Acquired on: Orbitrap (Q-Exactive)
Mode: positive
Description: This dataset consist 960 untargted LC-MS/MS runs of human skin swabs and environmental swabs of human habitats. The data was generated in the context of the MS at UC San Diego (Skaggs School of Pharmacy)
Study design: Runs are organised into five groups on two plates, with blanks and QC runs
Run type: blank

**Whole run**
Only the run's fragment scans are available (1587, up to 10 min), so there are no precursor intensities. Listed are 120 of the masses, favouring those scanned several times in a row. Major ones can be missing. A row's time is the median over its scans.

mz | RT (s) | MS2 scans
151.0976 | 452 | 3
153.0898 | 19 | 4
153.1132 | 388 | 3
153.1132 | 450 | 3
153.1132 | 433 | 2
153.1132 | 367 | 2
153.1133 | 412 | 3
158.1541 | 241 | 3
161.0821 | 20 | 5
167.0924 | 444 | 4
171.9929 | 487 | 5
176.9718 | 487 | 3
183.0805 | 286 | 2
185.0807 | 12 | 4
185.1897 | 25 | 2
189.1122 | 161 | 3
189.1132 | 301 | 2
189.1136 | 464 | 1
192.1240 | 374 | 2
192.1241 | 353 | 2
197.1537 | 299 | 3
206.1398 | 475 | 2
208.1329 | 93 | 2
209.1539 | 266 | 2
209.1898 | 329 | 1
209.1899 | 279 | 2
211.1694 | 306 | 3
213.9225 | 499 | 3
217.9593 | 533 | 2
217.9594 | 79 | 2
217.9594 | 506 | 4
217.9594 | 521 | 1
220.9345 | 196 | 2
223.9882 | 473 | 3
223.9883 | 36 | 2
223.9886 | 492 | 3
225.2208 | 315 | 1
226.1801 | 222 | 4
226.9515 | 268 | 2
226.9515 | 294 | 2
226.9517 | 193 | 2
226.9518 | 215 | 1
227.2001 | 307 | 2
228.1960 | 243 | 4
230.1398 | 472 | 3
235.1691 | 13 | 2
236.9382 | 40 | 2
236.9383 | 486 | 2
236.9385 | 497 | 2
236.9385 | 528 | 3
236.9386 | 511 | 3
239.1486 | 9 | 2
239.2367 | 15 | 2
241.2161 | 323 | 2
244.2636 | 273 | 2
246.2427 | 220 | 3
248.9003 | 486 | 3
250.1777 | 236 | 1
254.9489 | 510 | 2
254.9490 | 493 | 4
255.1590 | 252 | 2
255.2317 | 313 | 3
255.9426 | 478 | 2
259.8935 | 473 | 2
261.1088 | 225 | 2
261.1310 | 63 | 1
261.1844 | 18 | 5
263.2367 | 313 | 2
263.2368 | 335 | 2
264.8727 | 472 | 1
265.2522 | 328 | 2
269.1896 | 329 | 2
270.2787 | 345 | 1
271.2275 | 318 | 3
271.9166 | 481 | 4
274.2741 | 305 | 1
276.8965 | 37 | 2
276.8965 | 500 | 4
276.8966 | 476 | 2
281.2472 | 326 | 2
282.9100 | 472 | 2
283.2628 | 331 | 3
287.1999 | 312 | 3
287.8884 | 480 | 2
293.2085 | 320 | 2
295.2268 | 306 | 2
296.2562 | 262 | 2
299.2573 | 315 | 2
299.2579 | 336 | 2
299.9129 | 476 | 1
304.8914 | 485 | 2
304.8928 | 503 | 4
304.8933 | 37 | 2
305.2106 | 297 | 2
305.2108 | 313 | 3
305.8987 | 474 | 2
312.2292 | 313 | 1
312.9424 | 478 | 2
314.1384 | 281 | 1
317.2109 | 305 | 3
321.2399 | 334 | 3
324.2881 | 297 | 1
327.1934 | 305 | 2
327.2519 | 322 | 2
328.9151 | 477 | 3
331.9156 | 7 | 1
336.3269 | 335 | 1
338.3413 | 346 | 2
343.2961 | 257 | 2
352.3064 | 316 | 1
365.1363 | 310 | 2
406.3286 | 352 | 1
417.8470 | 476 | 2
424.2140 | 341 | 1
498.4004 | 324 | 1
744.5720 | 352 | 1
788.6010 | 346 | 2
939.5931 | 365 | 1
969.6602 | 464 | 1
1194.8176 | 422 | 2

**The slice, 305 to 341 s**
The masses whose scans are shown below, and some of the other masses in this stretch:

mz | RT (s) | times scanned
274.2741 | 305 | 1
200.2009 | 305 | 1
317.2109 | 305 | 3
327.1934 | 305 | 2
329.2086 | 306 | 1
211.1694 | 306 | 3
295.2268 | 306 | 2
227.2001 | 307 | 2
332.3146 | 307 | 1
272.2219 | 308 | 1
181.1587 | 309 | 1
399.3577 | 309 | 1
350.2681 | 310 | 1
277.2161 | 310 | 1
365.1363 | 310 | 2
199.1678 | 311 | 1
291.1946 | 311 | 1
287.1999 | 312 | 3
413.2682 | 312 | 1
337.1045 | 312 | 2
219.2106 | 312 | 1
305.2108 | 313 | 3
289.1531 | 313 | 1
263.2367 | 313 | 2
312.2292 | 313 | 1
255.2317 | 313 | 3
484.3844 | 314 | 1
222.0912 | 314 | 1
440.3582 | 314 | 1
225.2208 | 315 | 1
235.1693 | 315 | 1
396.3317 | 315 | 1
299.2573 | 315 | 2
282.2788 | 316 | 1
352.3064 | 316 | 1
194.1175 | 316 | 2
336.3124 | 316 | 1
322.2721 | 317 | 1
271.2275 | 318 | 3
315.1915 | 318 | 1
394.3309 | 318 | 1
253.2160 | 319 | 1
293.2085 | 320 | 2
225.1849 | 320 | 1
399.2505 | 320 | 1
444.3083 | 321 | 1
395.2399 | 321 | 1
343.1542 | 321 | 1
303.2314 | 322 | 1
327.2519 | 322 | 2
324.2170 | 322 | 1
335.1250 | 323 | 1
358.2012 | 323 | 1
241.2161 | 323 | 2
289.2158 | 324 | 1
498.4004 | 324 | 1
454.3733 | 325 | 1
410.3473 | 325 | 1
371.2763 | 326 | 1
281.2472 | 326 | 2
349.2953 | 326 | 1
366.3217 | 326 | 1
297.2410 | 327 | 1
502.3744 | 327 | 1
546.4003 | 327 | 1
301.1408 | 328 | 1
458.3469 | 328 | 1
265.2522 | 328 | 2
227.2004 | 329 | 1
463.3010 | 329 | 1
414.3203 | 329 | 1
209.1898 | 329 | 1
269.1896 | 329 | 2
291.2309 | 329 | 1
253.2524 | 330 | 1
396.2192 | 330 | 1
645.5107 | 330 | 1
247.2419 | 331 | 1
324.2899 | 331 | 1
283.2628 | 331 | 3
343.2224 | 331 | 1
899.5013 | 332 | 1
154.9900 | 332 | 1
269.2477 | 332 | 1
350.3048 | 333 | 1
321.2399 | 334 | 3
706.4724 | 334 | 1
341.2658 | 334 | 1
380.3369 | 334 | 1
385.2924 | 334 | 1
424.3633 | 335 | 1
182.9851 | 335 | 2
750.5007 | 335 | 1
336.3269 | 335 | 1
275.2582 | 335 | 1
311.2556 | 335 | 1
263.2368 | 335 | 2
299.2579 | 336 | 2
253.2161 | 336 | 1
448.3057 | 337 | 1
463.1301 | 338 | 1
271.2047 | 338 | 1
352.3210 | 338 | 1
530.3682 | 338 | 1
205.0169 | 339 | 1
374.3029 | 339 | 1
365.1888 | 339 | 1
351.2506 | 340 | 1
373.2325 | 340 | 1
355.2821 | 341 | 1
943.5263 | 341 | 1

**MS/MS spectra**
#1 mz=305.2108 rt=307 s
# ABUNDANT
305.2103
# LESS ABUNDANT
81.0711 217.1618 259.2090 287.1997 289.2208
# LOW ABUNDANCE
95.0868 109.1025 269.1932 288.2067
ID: Composition C19H29O3+; not identified further.

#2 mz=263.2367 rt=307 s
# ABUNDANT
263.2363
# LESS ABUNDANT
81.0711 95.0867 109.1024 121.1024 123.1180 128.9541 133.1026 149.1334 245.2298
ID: Composition C18H31O+; not identified further. This scan alone may not settle the call. (p = 0.98).
Fragment ions:
- 81.0711 = C6H9+
- 95.0867 = C7H11+
- 109.1024 = C8H13+
- 121.1024 = C9H13+
- 123.1180 = C9H15+
- 149.1334 = C11H17+
- 263.2363 = C18H31O+ (precursor)

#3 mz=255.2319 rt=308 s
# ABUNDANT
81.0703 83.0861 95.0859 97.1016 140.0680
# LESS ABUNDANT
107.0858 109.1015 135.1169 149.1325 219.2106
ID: Composition C16H31O2+; not identified further. (p = 1.00).
Fragment ions:
- 81.0703 = C6H9+
- 83.0861 = C6H11+
- 95.0859 = C7H11+
- 97.1016 = C7H13+
- 107.0858 = C8H11+
- 109.1015 = C8H13+
- 135.1169 = C10H15+
- 219.2106 = C16H27+ (2 H2O lost)

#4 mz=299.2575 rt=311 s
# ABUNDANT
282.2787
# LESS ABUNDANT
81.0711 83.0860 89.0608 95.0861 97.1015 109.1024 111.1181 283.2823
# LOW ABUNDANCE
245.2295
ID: Composition C18H35O3+; not identified further. This scan alone may not settle the call.

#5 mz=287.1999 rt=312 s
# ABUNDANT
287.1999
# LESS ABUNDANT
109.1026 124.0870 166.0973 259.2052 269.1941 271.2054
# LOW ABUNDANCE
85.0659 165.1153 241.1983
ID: Composition C19H27O2+; not identified further. This scan alone may not settle the call.

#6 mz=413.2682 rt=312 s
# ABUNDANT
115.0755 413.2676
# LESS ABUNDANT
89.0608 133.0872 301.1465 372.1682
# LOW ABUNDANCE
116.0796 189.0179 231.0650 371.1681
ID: Best ion formula, uncertain: C26H37O4+. This scan alone may not settle the call. (p = 0.72).
Fragment ions:
- 115.0755 = C6H11O2+
- 231.0650 = C13H11O4+
- 413.2676 = C26H37O4+ (precursor)

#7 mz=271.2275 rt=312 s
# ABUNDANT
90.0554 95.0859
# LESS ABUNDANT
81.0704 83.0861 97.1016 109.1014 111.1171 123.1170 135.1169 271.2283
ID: Ion C16H31O3+, likely [M+H]+ of C16H30O3; structure open. (p = 0.88).
Fragment ions:
- 81.0704 = C6H9+
- 83.0861 = C6H11+
- 95.0859 = C7H11+
- 97.1016 = C7H13+
- 109.1014 = C8H13+
- 111.1171 = C8H15+
- 123.1170 = C9H15+
- 135.1169 = C10H15+
- 271.2283 = C16H31O3+ (precursor)

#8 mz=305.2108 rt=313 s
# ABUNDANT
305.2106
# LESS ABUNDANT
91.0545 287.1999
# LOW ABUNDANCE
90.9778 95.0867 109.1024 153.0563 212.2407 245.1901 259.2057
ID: Composition C19H29O3+; not identified further.

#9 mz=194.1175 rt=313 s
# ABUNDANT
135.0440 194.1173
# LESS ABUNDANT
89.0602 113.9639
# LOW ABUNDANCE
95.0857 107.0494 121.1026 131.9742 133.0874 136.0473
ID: Composition C11H16NO2+; not identified further. This scan alone may not settle the call. (p = 0.97).
Fragment ions:
- 95.0857 = C7H11+ (C4H5NO2 lost)
- 107.0494 = C7H7O+ (C4H9NO lost)
- 135.0440 = C8H7O2+ (C3H9N lost)
- 194.1173 = C11H16NO2+ (precursor)

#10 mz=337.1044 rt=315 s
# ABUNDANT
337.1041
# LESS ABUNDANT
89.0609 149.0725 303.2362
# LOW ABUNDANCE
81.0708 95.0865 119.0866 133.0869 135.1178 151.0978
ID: Best ion formula, uncertain: C18H18NaO5+. This scan alone may not settle the call.

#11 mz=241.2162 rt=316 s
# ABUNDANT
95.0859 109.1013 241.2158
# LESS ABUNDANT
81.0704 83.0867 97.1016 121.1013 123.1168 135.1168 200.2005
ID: Ion C15H29O2+, likely [M+H]+ of C15H28O2; structure open. (p = 0.87).
Fragment ions:
- 81.0704 = C6H9+
- 83.0867 = C6H11+
- 95.0859 = C7H11+
- 97.1016 = C7H13+
- 109.1013 = C8H13+
- 121.1013 = C9H13+
- 123.1168 = C9H15+
- 241.2158 = C15H29O2+ (precursor)

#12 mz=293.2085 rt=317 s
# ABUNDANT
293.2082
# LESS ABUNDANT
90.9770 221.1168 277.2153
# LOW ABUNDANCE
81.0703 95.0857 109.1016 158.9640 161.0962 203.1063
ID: Comes out with scan 7, and together they fit one molecule, C16H30O3, as [M+H]+ there and [M+Na]+ here. The ion is then C16H30NaO3+.

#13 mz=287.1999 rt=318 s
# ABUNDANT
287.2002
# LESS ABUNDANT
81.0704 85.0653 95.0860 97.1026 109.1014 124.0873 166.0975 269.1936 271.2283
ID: Best ion formula, uncertain: C19H27O2+. This scan alone may not settle the call.

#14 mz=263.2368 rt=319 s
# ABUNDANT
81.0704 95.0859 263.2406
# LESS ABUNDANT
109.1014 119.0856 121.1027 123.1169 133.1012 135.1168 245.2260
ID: Neutral losses: H2O to 245.2260. Candidate ion formulas, none certain: C18H31O+ 0.96. Under C18H31O+: assigned ions: 245.2260 C18H29+, 135.1168 C10H15+, 133.1012 C10H13+, 123.1169 C9H15+, 119.0856 C9H11+, 109.1014 C8H13+, 95.0859 C7H11+, 81.0704 C6H9+. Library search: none.

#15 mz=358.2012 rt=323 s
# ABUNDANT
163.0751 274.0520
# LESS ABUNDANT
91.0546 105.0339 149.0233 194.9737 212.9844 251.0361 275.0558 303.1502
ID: Best ion formula, uncertain: C21H28NO4+. Some main peaks are unassigned, so the spectrum may be mixed.

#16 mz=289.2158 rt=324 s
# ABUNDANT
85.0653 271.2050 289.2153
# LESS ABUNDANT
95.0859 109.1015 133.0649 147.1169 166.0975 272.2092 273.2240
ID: Composition C19H29O2+; not identified further.

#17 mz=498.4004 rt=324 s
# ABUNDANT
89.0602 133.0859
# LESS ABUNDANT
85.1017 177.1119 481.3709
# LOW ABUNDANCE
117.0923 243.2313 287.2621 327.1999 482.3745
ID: Ion C25H56NO8+, likely [M+NH4]+ of C25H52O8; structure open. This scan alone may not settle the call. (p = 0.92).
Possible structures for C25H52O8 [M+NH4]+ (probability):
- CCCCCCCCCCCOCCOCCOCCOCCOCCOCCOCCO: 34%
- other: 66%
Fragment ions:
- 85.1017 = C6H13+
- 89.0602 = C4H9O2+
- 117.0923 = C6H13O2+
- 133.0859 = C6H13O3+
- 177.1119 = C8H17O4+

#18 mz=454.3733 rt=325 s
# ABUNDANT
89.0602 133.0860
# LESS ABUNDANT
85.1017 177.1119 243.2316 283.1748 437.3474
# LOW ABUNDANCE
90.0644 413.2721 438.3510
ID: Tentatively CCCCCCCCCCCOCCOCCOCCOCCOCCOCCO or a related isomer (C23H48O7, [M+NH4]+). (p = 0.66).
Fragment ions:
- 85.1017 = C6H13+
- 89.0602 = C4H9O2+
- 133.0860 = C6H13O3+
- 177.1119 = C8H17O4+
- 243.2316 = C15H31O2+
- 283.1748 = C12H27O7+
- 437.3474 = C23H49O7+ (NH3 lost)

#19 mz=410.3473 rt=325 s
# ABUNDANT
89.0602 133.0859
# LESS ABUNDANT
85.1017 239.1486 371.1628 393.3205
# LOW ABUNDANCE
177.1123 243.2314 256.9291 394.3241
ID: Tentatively 2-[2-[2-[2-(2-undecoxyethoxy)ethoxy]ethoxy]ethoxy]ethanol, CCCCCCCCCCCOCCOCCOCCOCCOCCO or a related isomer (C21H44O6, [M+NH4]+). (p = 0.65). Likely class: Organooxygen compounds.
Fragment ions:
- 85.1017 = C6H13+
- 239.1486 = C10H23O6+
- 393.3205 = C21H45O6+ (NH3 lost)

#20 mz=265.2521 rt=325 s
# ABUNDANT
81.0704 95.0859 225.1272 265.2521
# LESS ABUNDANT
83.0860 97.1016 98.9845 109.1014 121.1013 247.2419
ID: Composition C18H33O+; not identified further. (p = 1.00).
Fragment ions:
- 81.0704 = C6H9+
- 83.0860 = C6H11+
- 95.0859 = C7H11+
- 97.1016 = C7H13+
- 109.1014 = C8H13+
- 121.1013 = C9H13+
- 247.2419 = C18H31+ (H2O lost)
- 265.2521 = C18H33O+ (precursor)

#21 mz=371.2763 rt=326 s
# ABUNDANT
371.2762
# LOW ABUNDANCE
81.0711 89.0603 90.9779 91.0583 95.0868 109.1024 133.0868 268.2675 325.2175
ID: Composition C19H40NaO5+; not identified further. Another ion of the same compound would help confirm this.

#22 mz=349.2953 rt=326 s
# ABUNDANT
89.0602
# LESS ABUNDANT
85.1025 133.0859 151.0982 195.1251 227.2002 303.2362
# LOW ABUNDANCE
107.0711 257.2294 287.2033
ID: Ion C19H41O5+, likely [M+H]+ of C19H40O5; structure open. This scan alone may not settle the call. (p = 0.82).
Possible structures for C19H40O5 [M+H]+ (probability):
- 2-[2-[2-(2-undecoxyethoxy)ethoxy]ethoxy]ethanol, CCCCCCCCCCCOCCOCCOCCOCCO: 39%
- 2-[2-[2-[2-(3-methyldecoxy)ethoxy]ethoxy]ethoxy]ethanol, CCCCCCCC(C)CCOCCOCCOCCOCCO: 7%
- 2-[2-[2-[2-(9-methyldecoxy)ethoxy]ethoxy]ethoxy]ethanol, CC(C)CCCCCCCCOCCOCCOCCOCCO: 4%
- 2-[2-[2-[2-(2-methyldecoxy)ethoxy]ethoxy]ethoxy]ethanol, CCCCCCCCC(C)COCCOCCOCCOCCO: 3%
- other: 47%
Fragment ions:
- 107.0711 = C4H11O3+

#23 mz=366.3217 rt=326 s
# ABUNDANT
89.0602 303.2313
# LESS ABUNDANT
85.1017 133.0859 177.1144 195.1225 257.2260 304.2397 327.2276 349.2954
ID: Appears at about the same time as scan 22, and together they fit one molecule, C19H40O5, as [M+H]+ there and [M+NH4]+ here. So this ion is probably C19H44NO5+.
Possible structures for C19H40O5 [M+NH4]+ (probability):
- 2-[2-[2-(2-undecoxyethoxy)ethoxy]ethoxy]ethanol, CCCCCCCCCCCOCCOCCOCCOCCO: 38%
- other: 62%
Fragment ions:
- 85.1017 = C6H13+
- 195.1225 = C8H19O5+
- 349.2954 = C19H41O5+ (NH3 lost)

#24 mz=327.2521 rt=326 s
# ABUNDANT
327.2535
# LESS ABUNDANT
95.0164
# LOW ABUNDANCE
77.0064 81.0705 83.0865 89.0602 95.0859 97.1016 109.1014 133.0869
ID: Best ion formula, uncertain: C19H35O4+. (p = 0.79).
Fragment ions:
- 81.0705 = C6H9+
- 83.0865 = C6H11+
- 95.0859 = C7H11+
- 97.1016 = C7H13+
- 109.1014 = C8H13+
- 327.2535 = C19H35O4+ (precursor)

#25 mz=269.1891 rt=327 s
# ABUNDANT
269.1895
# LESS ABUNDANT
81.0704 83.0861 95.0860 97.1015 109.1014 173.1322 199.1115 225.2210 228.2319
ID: Best ion formula, uncertain: C19H25O+. This scan alone may not settle the call. (p = 0.74).
Fragment ions:
- 81.0704 = C6H9+
- 83.0861 = C6H11+
- 95.0860 = C7H11+
- 97.1015 = C7H13+
- 109.1014 = C8H13+
- 173.1322 = C13H17+ (C6H8O lost)
- 199.1115 = C14H15O+ (C5H10 lost)
- 269.1895 = C19H25O+ (precursor)

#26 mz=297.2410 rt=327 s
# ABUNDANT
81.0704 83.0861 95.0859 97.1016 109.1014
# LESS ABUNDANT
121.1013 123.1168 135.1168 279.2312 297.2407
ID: Best ion formula, uncertain: C18H33O3+. This scan alone may not settle the call. (p = 0.80).
Fragment ions:
- 81.0704 = C6H9+
- 83.0861 = C6H11+
- 95.0859 = C7H11+
- 97.1016 = C7H13+
- 109.1014 = C8H13+
- 121.1013 = C9H13+
- 123.1168 = C9H15+
- 135.1168 = C10H15+
- 297.2407 = C18H33O3+ (precursor)

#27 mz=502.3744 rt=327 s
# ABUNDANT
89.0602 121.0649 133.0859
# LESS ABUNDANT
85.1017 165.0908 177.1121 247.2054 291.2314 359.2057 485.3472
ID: Ion C27H52NO7+, likely [M+NH4]+ of C27H48O7; structure open. (p = 0.99).
Possible structures for C27H48O7 [M+NH4]+ (probability):
- CCCCCCC(C)(C)c1ccc(OCCOCCOCCOCCOCCOCCO)cc1: 21%
- CCCCCCCCCc1ccc(OCCOCCOCCOCCOCCOCCO)cc1: 14%
- other: 65%
Fragment ions:
- 85.1017 = C6H13+
- 121.0649 = C8H9O+
- 165.0908 = C10H13O2+
- 247.2054 = C17H27O+
- 485.3472 = C27H49O7+ (NH3 lost)

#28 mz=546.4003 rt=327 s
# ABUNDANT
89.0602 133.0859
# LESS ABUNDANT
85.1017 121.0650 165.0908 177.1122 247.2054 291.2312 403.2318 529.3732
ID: Tentatively CCCCCCCCCc1ccc(OCCOCCOCCOCCOCCOCCOCCO)cc1 or a related isomer (C29H52O8, [M+NH4]+). (p = 0.52). Likely class: Benzene and substituted derivatives.
Possible structures for C29H52O8 [M+NH4]+ (probability):
- CCCCCCCCCc1ccc(OCCOCCOCCOCCOCCOCCOCCO)cc1: 22%
- CCCCCCC(C)(C)c1ccc(OCCOCCOCCOCCOCCOCCOCCO)cc1: 18%
- other: 60%
Fragment ions:
- 85.1017 = C6H13+
- 121.0650 = C8H9O+
- 165.0908 = C10H13O2+
- 247.2054 = C17H27O+
- 529.3732 = C29H53O8+ (NH3 lost)

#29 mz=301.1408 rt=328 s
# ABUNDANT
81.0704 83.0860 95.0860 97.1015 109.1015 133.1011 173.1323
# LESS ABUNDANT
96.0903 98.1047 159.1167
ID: By mass alone: 173.1323 C13H17+, 159.1167 C12H15+, 133.1011 C10H13+, 109.1015 C8H13+, 97.1015 C7H13+, 95.0860 C7H11+, 83.0860 C6H11+, 81.0704 C6H9+. No formula scored well. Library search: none.

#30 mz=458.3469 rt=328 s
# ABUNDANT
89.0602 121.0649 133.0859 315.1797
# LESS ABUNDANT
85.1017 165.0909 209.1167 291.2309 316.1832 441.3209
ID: Ion C25H48NO6+, likely [M+NH4]+ of C25H44O6; structure open. (p = 0.99).
Possible structures for C25H44O6 [M+NH4]+ (probability):
- CCCCCCC(C)(C)c1ccc(OCCOCCOCCOCCOCCO)cc1: 28%
- CCCCCCCCCc1ccc(OCCOCCOCCOCCOCCO)cc1: 14%
- other: 58%
Fragment ions:
- 85.1017 = C6H13+
- 121.0649 = C8H9O+
- 165.0909 = C10H13O2+
- 315.1797 = C16H27O6+
- 441.3209 = C25H45O6+ (NH3 lost)

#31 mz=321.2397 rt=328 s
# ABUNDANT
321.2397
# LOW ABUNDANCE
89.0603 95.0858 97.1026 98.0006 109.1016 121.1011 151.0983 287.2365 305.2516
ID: Ion C18H34NaO3+, likely [M+Na]+ of C18H34O3; structure open.

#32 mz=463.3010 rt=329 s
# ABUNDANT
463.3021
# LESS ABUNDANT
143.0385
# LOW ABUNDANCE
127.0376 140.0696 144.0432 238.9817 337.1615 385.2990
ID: Comes out with scan 30, and the two masses fit one molecule, C25H44O6, as [M+NH4]+ there and [M+Na]+ here. The ion is then C25H44NaO6+.

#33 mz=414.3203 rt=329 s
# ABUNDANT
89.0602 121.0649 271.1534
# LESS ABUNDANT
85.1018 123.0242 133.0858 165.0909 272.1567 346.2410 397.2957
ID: Composition C23H44NO5+; not identified further. (p = 1.00).
Fragment ions:
- 85.1018 = C6H13+
- 121.0649 = C8H9O+
- 165.0909 = C10H13O2+
- 397.2957 = C23H41O5+ (NH3 lost)

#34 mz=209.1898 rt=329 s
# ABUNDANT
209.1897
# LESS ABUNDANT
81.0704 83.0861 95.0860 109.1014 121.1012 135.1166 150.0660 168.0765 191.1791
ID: Composition C14H25O+; not identified further. (p = 1.00).
Fragment ions:
- 81.0704 = C6H9+
- 83.0861 = C6H11+
- 95.0860 = C7H11+
- 109.1014 = C8H13+
- 121.1012 = C9H13+ (C5H12O lost)
- 135.1166 = C10H15+ (C4H10O lost)
- 191.1791 = C14H23+ (H2O lost)
- 209.1897 = C14H25O+ (precursor)

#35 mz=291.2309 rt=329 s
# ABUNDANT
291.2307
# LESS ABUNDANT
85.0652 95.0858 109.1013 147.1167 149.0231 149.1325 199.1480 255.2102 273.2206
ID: Neutral losses: H2O to 273.2206, 2 H2O to 255.2102. By mass alone: 149.1325 C11H17+, 147.1167 C11H15+, 109.1013 C8H13+, 95.0858 C7H11+, 85.0652 C5H9O+. No formula scored well. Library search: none.

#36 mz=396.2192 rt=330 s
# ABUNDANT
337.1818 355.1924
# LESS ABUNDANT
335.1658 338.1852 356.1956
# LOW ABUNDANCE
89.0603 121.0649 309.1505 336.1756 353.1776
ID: By mass alone: 121.0649 C8H9O+, 89.0603 C4H9O2+. No formula scored well. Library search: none.

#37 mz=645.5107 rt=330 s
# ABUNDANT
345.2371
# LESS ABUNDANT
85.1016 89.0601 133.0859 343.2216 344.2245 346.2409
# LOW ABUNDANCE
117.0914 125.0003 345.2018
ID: By mass alone: 117.0914 C6H13O2+, 89.0601 C4H9O2+, 85.1016 C6H13+. Often a marker: 89.0601 (polyethylene glycol unit); isomers are possible. No formula scored well. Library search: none.

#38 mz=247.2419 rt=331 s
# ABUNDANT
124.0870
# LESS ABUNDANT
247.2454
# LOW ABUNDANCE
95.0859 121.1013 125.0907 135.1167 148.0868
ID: Composition C18H31+; not identified further. This scan alone may not settle the call. Some main peaks are unassigned, so the spectrum may be mixed.

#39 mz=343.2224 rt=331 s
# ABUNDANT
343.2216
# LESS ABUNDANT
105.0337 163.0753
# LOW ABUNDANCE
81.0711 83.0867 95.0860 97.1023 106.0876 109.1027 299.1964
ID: Appears at about the same time as scan 31, and together they fit one molecule, C18H34O3, as [M+Na]+ there and [M+2Na-H]+ here. From this scan alone: Best ion formula, uncertain: C17H31N2O5+. (p = 0.57).
Fragment ions:
- 81.0711 = C6H9+
- 83.0867 = C6H11+
- 95.0860 = C7H11+
- 97.1023 = C7H13+
- 105.0337 = C7H5O+
- 163.0753 = C10H11O2+
- 299.1964 = C15H27N2O4+ (C2H4O lost)
- 343.2216 = C17H31N2O5+ (precursor)

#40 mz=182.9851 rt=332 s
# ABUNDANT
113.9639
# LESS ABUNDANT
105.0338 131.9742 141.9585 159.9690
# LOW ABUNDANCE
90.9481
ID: Reads as inorganic or metal-containing ion. (p = 0.80)

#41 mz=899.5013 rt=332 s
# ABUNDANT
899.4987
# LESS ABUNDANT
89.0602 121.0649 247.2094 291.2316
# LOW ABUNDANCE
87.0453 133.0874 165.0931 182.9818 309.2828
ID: By mass alone: 121.0649 C8H9O+, 89.0602 C4H9O2+. Often a marker: 89.0602 (polyethylene glycol unit); isomers are possible. No formula scored well. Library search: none.

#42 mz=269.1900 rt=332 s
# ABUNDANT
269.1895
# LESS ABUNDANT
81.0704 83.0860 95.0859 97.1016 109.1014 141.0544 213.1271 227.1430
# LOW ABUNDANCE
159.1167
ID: Best ion formula, uncertain: C19H25O+. (p = 0.77).
Fragment ions:
- 81.0704 = C6H9+
- 83.0860 = C6H11+
- 95.0859 = C7H11+
- 97.1016 = C7H13+
- 109.1014 = C8H13+
- 159.1167 = C12H15+
- 213.1271 = C15H17O+ (C4H8 lost)
- 227.1430 = C16H19O+ (C3H6 lost)
- 269.1895 = C19H25O+ (precursor)

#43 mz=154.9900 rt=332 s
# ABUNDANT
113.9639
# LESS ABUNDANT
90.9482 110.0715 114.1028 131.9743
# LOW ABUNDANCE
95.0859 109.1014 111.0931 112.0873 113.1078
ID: Probably not a sample metabolite as such: iron adduct ion, FeC4H7N2O+. (p = 0.95)

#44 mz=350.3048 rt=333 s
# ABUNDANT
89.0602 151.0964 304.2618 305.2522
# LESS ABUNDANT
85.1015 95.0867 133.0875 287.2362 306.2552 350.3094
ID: Ion C22H40NO2+, likely [M+NH4]+ of C22H36O2; structure open.

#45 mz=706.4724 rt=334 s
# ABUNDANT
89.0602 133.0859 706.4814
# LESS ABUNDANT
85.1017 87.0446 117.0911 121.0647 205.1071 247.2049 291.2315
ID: By mass alone: 117.0911 C6H13O2+, 89.0602 C4H9O2+, 87.0446 C4H7O2+, 85.1017 C6H13+. Often a marker: 89.0602 (polyethylene glycol unit); isomers are possible. No formula scored well. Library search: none.

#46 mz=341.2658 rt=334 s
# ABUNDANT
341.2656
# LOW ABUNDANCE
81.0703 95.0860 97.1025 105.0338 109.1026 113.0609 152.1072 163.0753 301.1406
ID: Composition C18H38NaO4+; not identified further. Another ion of the same compound would help confirm this.

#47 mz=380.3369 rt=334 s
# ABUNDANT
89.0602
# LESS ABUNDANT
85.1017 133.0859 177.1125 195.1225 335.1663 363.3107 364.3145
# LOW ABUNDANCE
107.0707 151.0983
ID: Likely 3,6,9,12-Tetraoxatetracosan-1-ol, CCCCCCCCCCCCOCCOCCOCCOCCO or a close isomer (C20H42O5, [M+NH4]+). (p = 0.81).
Fragment ions:
- 85.1017 = C6H13+
- 107.0707 = C4H11O3+
- 195.1225 = C8H19O5+
- 363.3107 = C20H43O5+ (NH3 lost)

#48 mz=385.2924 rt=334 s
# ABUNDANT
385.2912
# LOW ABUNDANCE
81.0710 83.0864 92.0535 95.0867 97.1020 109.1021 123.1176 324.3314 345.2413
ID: Appears at about the same time as scan 47, and the two masses fit one molecule, C20H42O5, as [M+NH4]+ there and [M+Na]+ here. From this scan alone: By mass alone: 123.1176 C9H15+, 109.1021 C8H13+, 97.1020 C7H13+, 83.0864 C6H11+. No formula scored well. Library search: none.

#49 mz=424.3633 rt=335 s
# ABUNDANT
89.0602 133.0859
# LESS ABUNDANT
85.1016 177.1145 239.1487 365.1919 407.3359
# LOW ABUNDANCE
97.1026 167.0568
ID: Likely Laureth-5, CCCCCCCCCCCCOCCOCCOCCOCCOCCO or a close isomer (C22H46O6, [M+NH4]+). (p = 0.72). Likely class: Organooxygen compounds.
Fragment ions:
- 85.1016 = C6H13+
- 239.1487 = C10H23O6+

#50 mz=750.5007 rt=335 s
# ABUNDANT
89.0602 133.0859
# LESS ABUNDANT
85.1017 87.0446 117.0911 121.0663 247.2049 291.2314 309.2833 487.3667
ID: Best ion formula, uncertain: C38H72NO13+. (p = 0.56).
Possible structures for C38H68O13 [M+NH4]+ (probability):
- CCCCCCCCCc1ccc(OCCOCCOCCOCCOCCOCCOCCOCCOCCOCCOCCC(=O)O)cc1: 49%
- other: 51%
Fragment ions:
- 85.1017 = C6H13+
- 87.0446 = C4H7O2+
- 89.0602 = C4H9O2+
- 117.0911 = C6H13O2+
- 133.0859 = C6H13O3+
- 291.2314 = C19H31O2+

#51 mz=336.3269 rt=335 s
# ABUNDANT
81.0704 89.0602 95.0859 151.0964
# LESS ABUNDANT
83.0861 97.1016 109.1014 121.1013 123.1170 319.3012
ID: Best ion formula, uncertain: C22H42NO+. (p = 0.87).
Fragment ions:
- 81.0704 = C6H9+
- 83.0861 = C6H11+
- 95.0859 = C7H11+
- 97.1016 = C7H13+
- 109.1014 = C8H13+
- 121.1013 = C9H13+
- 123.1170 = C9H15+
- 319.3012 = C22H39O+ (NH3 lost)

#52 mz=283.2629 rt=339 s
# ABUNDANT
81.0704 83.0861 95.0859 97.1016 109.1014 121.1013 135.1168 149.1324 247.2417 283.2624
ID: Tentative: FA 18:1 (C18H34O2, [M+H]+). The chain is known only by its carbons and double bonds.
Fragment ions:
- 95.0859 = C7H11+
- 97.1016 = C7H13+
- 109.1014 = C8H13+
- 121.1013 = C9H13+
- 135.1168 = C10H15+
- 149.1324 = C11H17+
- 247.2417 = C18H31+ (2 H2O lost)
- 283.2624 = C18H35O2+ (precursor)

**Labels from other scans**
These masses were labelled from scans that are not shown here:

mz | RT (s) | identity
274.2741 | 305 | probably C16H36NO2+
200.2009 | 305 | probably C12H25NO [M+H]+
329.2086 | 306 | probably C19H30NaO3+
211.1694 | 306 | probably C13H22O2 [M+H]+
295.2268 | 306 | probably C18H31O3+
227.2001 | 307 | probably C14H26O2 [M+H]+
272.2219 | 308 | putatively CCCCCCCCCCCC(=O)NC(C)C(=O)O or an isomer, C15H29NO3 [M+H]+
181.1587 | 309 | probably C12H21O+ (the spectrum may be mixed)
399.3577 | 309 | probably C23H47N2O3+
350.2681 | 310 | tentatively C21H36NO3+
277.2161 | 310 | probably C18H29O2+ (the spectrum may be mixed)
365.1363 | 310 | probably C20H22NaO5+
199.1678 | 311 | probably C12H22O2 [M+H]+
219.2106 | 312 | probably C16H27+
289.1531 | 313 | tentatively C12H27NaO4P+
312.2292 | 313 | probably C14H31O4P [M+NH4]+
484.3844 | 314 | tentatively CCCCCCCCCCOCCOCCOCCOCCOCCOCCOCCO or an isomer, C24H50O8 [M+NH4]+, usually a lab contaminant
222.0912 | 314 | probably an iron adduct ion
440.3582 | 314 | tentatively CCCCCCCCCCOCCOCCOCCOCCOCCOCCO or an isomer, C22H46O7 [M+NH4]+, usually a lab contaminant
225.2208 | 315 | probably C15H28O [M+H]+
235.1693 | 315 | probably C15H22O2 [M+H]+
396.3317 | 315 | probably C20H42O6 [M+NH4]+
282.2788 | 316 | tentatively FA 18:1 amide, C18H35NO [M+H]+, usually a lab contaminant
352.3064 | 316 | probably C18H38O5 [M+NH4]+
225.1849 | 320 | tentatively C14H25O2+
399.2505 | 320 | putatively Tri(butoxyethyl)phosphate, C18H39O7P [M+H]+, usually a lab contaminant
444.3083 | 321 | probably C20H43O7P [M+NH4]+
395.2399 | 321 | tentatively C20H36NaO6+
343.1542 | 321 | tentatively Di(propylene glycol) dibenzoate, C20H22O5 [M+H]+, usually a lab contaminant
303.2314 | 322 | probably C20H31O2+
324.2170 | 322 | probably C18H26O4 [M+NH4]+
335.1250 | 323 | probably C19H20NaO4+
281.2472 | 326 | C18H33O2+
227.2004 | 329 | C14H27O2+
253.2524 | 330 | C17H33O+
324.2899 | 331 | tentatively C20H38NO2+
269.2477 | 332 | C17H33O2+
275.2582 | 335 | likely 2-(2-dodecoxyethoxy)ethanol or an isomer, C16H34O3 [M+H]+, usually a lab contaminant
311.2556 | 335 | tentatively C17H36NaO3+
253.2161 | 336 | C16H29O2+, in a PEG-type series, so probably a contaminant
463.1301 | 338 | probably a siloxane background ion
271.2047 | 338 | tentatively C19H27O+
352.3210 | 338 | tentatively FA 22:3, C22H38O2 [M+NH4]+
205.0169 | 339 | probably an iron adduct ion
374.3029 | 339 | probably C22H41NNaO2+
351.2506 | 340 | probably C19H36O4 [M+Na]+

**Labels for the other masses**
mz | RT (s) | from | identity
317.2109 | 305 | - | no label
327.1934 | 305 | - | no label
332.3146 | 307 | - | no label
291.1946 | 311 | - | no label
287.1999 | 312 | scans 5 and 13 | probably C19H27O2+
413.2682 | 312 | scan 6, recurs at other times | tentatively C26H37O4+ (perhaps background, or a peak's tail)
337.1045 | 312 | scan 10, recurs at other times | tentatively C18H18NaO5+ (perhaps background, or a peak's tail)
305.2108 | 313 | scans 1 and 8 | probably C19H29O3+
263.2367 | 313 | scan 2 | probably C18H31O+
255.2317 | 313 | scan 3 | C16H31O2+
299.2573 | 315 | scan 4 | probably C18H35O3+
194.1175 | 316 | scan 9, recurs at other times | probably C11H16NO2+ (perhaps background, or a peak's tail)
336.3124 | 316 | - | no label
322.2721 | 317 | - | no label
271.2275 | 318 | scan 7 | probably C16H30O3 [M+H]+
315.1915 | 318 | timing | probably [M+2Na-H]+ of the molecule that gives 271.2275 (C16H30O3)
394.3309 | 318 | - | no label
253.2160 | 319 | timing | probably [M+H-H2O]+ of the molecule that gives 271.2275 (C16H30O3)
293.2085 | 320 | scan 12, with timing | probably [M+Na]+ of the molecule that gives 271.2275 (C16H30O3)
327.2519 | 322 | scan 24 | tentatively C19H35O4+
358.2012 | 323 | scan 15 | tentatively C21H28NO4+ (the spectrum may be mixed)
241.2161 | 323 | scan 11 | probably C15H28O2 [M+H]+
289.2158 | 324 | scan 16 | probably C19H29O2+
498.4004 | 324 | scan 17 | probably C25H52O8 [M+NH4]+
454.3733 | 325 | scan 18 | tentatively CCCCCCCCCCCOCCOCCOCCOCCOCCOCCO or an isomer, C23H48O7 [M+NH4]+, usually a lab contaminant
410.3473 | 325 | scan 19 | tentatively 2-[2-[2-[2-(2-undecoxyethoxy)ethoxy]ethoxy]ethoxy]ethanol or an isomer, C21H44O6 [M+NH4]+, usually a lab contaminant
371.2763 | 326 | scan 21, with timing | probably [M+Na]+ of the molecule that gives 349.2953 (C19H40O5)
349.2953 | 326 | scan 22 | probably C19H40O5 [M+H]+
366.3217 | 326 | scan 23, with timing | probably [M+NH4]+ of the molecule that gives 349.2953 (C19H40O5)
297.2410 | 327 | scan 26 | tentatively C18H33O3+, in a PEG-type series, so probably a contaminant
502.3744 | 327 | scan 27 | probably C27H48O7 [M+NH4]+
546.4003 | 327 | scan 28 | tentatively CCCCCCCCCc1ccc(OCCOCCOCCOCCOCCOCCOCCO)cc1 or an isomer, C29H52O8 [M+NH4]+, usually a lab contaminant
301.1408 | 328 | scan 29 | no label
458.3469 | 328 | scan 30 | probably C25H44O6 [M+NH4]+
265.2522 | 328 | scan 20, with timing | probably [M+H-H2O]+ of the molecule that gives 283.2628 (tentatively FA 18:1 or an isomer)
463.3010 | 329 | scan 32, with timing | probably [M+Na]+ of the molecule that gives 458.3469 (C25H44O6)
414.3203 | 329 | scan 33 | C23H44NO5+
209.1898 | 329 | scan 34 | C14H25O+, in a PEG-type series, so probably a contaminant
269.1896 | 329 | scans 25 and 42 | tentatively C19H25O+
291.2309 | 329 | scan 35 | no label
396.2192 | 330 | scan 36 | no label
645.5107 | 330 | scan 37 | no label
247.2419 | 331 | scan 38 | probably C18H31+ (the spectrum may be mixed)
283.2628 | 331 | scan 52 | tentatively FA 18:1 or an isomer, C18H34O2 [M+H]+
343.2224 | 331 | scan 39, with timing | tentatively C17H31N2O5+, though it may just be [M+2Na-H]+ of the molecule that gives 321.2399 (C18H34O3)
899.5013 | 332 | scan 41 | no label
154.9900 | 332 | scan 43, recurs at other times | probably an iron adduct ion (perhaps background, or a peak's tail)
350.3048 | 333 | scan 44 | probably C22H36O2 [M+NH4]+
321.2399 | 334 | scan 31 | probably C18H34O3 [M+Na]+
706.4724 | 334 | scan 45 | no label
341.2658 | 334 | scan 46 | probably C18H38NaO4+, in a PEG-type series, so probably a contaminant
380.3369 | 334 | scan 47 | likely 3,6,9,12-Tetraoxatetracosan-1-ol or an isomer, C20H42O5 [M+NH4]+, usually a lab contaminant
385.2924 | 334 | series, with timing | probably [M+Na]+ of the molecule that gives 380.3369 (likely 3,6,9,12-Tetraoxatetracosan-1-ol or an isomer), usually a lab contaminant
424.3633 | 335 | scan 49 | likely Laureth-5 or an isomer, C22H46O6 [M+NH4]+, usually a lab contaminant
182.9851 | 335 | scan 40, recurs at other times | probably an inorganic or metal-containing ion (perhaps background, or a peak's tail)
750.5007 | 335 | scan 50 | tentatively C38H72NO13+
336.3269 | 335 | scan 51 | tentatively C22H42NO+
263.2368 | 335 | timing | probably [M+H-2H2O]+ of the molecule that gives 321.2399 (C18H34O3)
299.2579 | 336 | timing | probably [M+H]+ of the molecule that gives 321.2399 (C18H34O3)
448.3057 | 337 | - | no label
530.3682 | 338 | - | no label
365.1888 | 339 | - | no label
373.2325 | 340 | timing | probably [M+2Na-H]+ of the molecule that gives 351.2506 (C19H36O4)
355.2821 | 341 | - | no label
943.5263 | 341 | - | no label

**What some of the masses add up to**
- At 318 s, 4 masses probably come from one molecule, C16H30O3: 271.2275 [M+H]+, 293.2085 [M+Na]+, 253.2160 [M+H-H2O]+ and 315.1915 [M+2Na-H]+.
- At 326 s, 3 masses probably come from one molecule, C19H40O5: 349.2953 [M+H]+, 371.2763 [M+Na]+ and 366.3217 [M+NH4]+.
- At 328 s, 2 masses probably come from one molecule, C25H44O6: 458.3469 [M+NH4]+ and 463.3010 [M+Na]+.
- At 331 s, 2 masses probably come from one molecule, tentatively FA 18:1 or an isomer (C18H34O2): 283.2628 [M+H]+ and 265.2522 [M+H-H2O]+.
- At 334 s, 3 masses probably come from one molecule, C18H34O3: 321.2399 [M+Na]+, 299.2579 [M+H]+ and 263.2368 [M+H-2H2O]+.
- At 334 s, 2 masses probably come from one molecule, likely 3,6,9,12-Tetraoxatetracosan-1-ol or an isomer (C20H42O5), usually a lab contaminant: 380.3369 [M+NH4]+ and 385.2924 [M+Na]+.
- At 340 s, 2 masses probably come from one molecule, C19H36O4: 351.2506 [M+Na]+ and 373.2325 [M+2Na-H]+.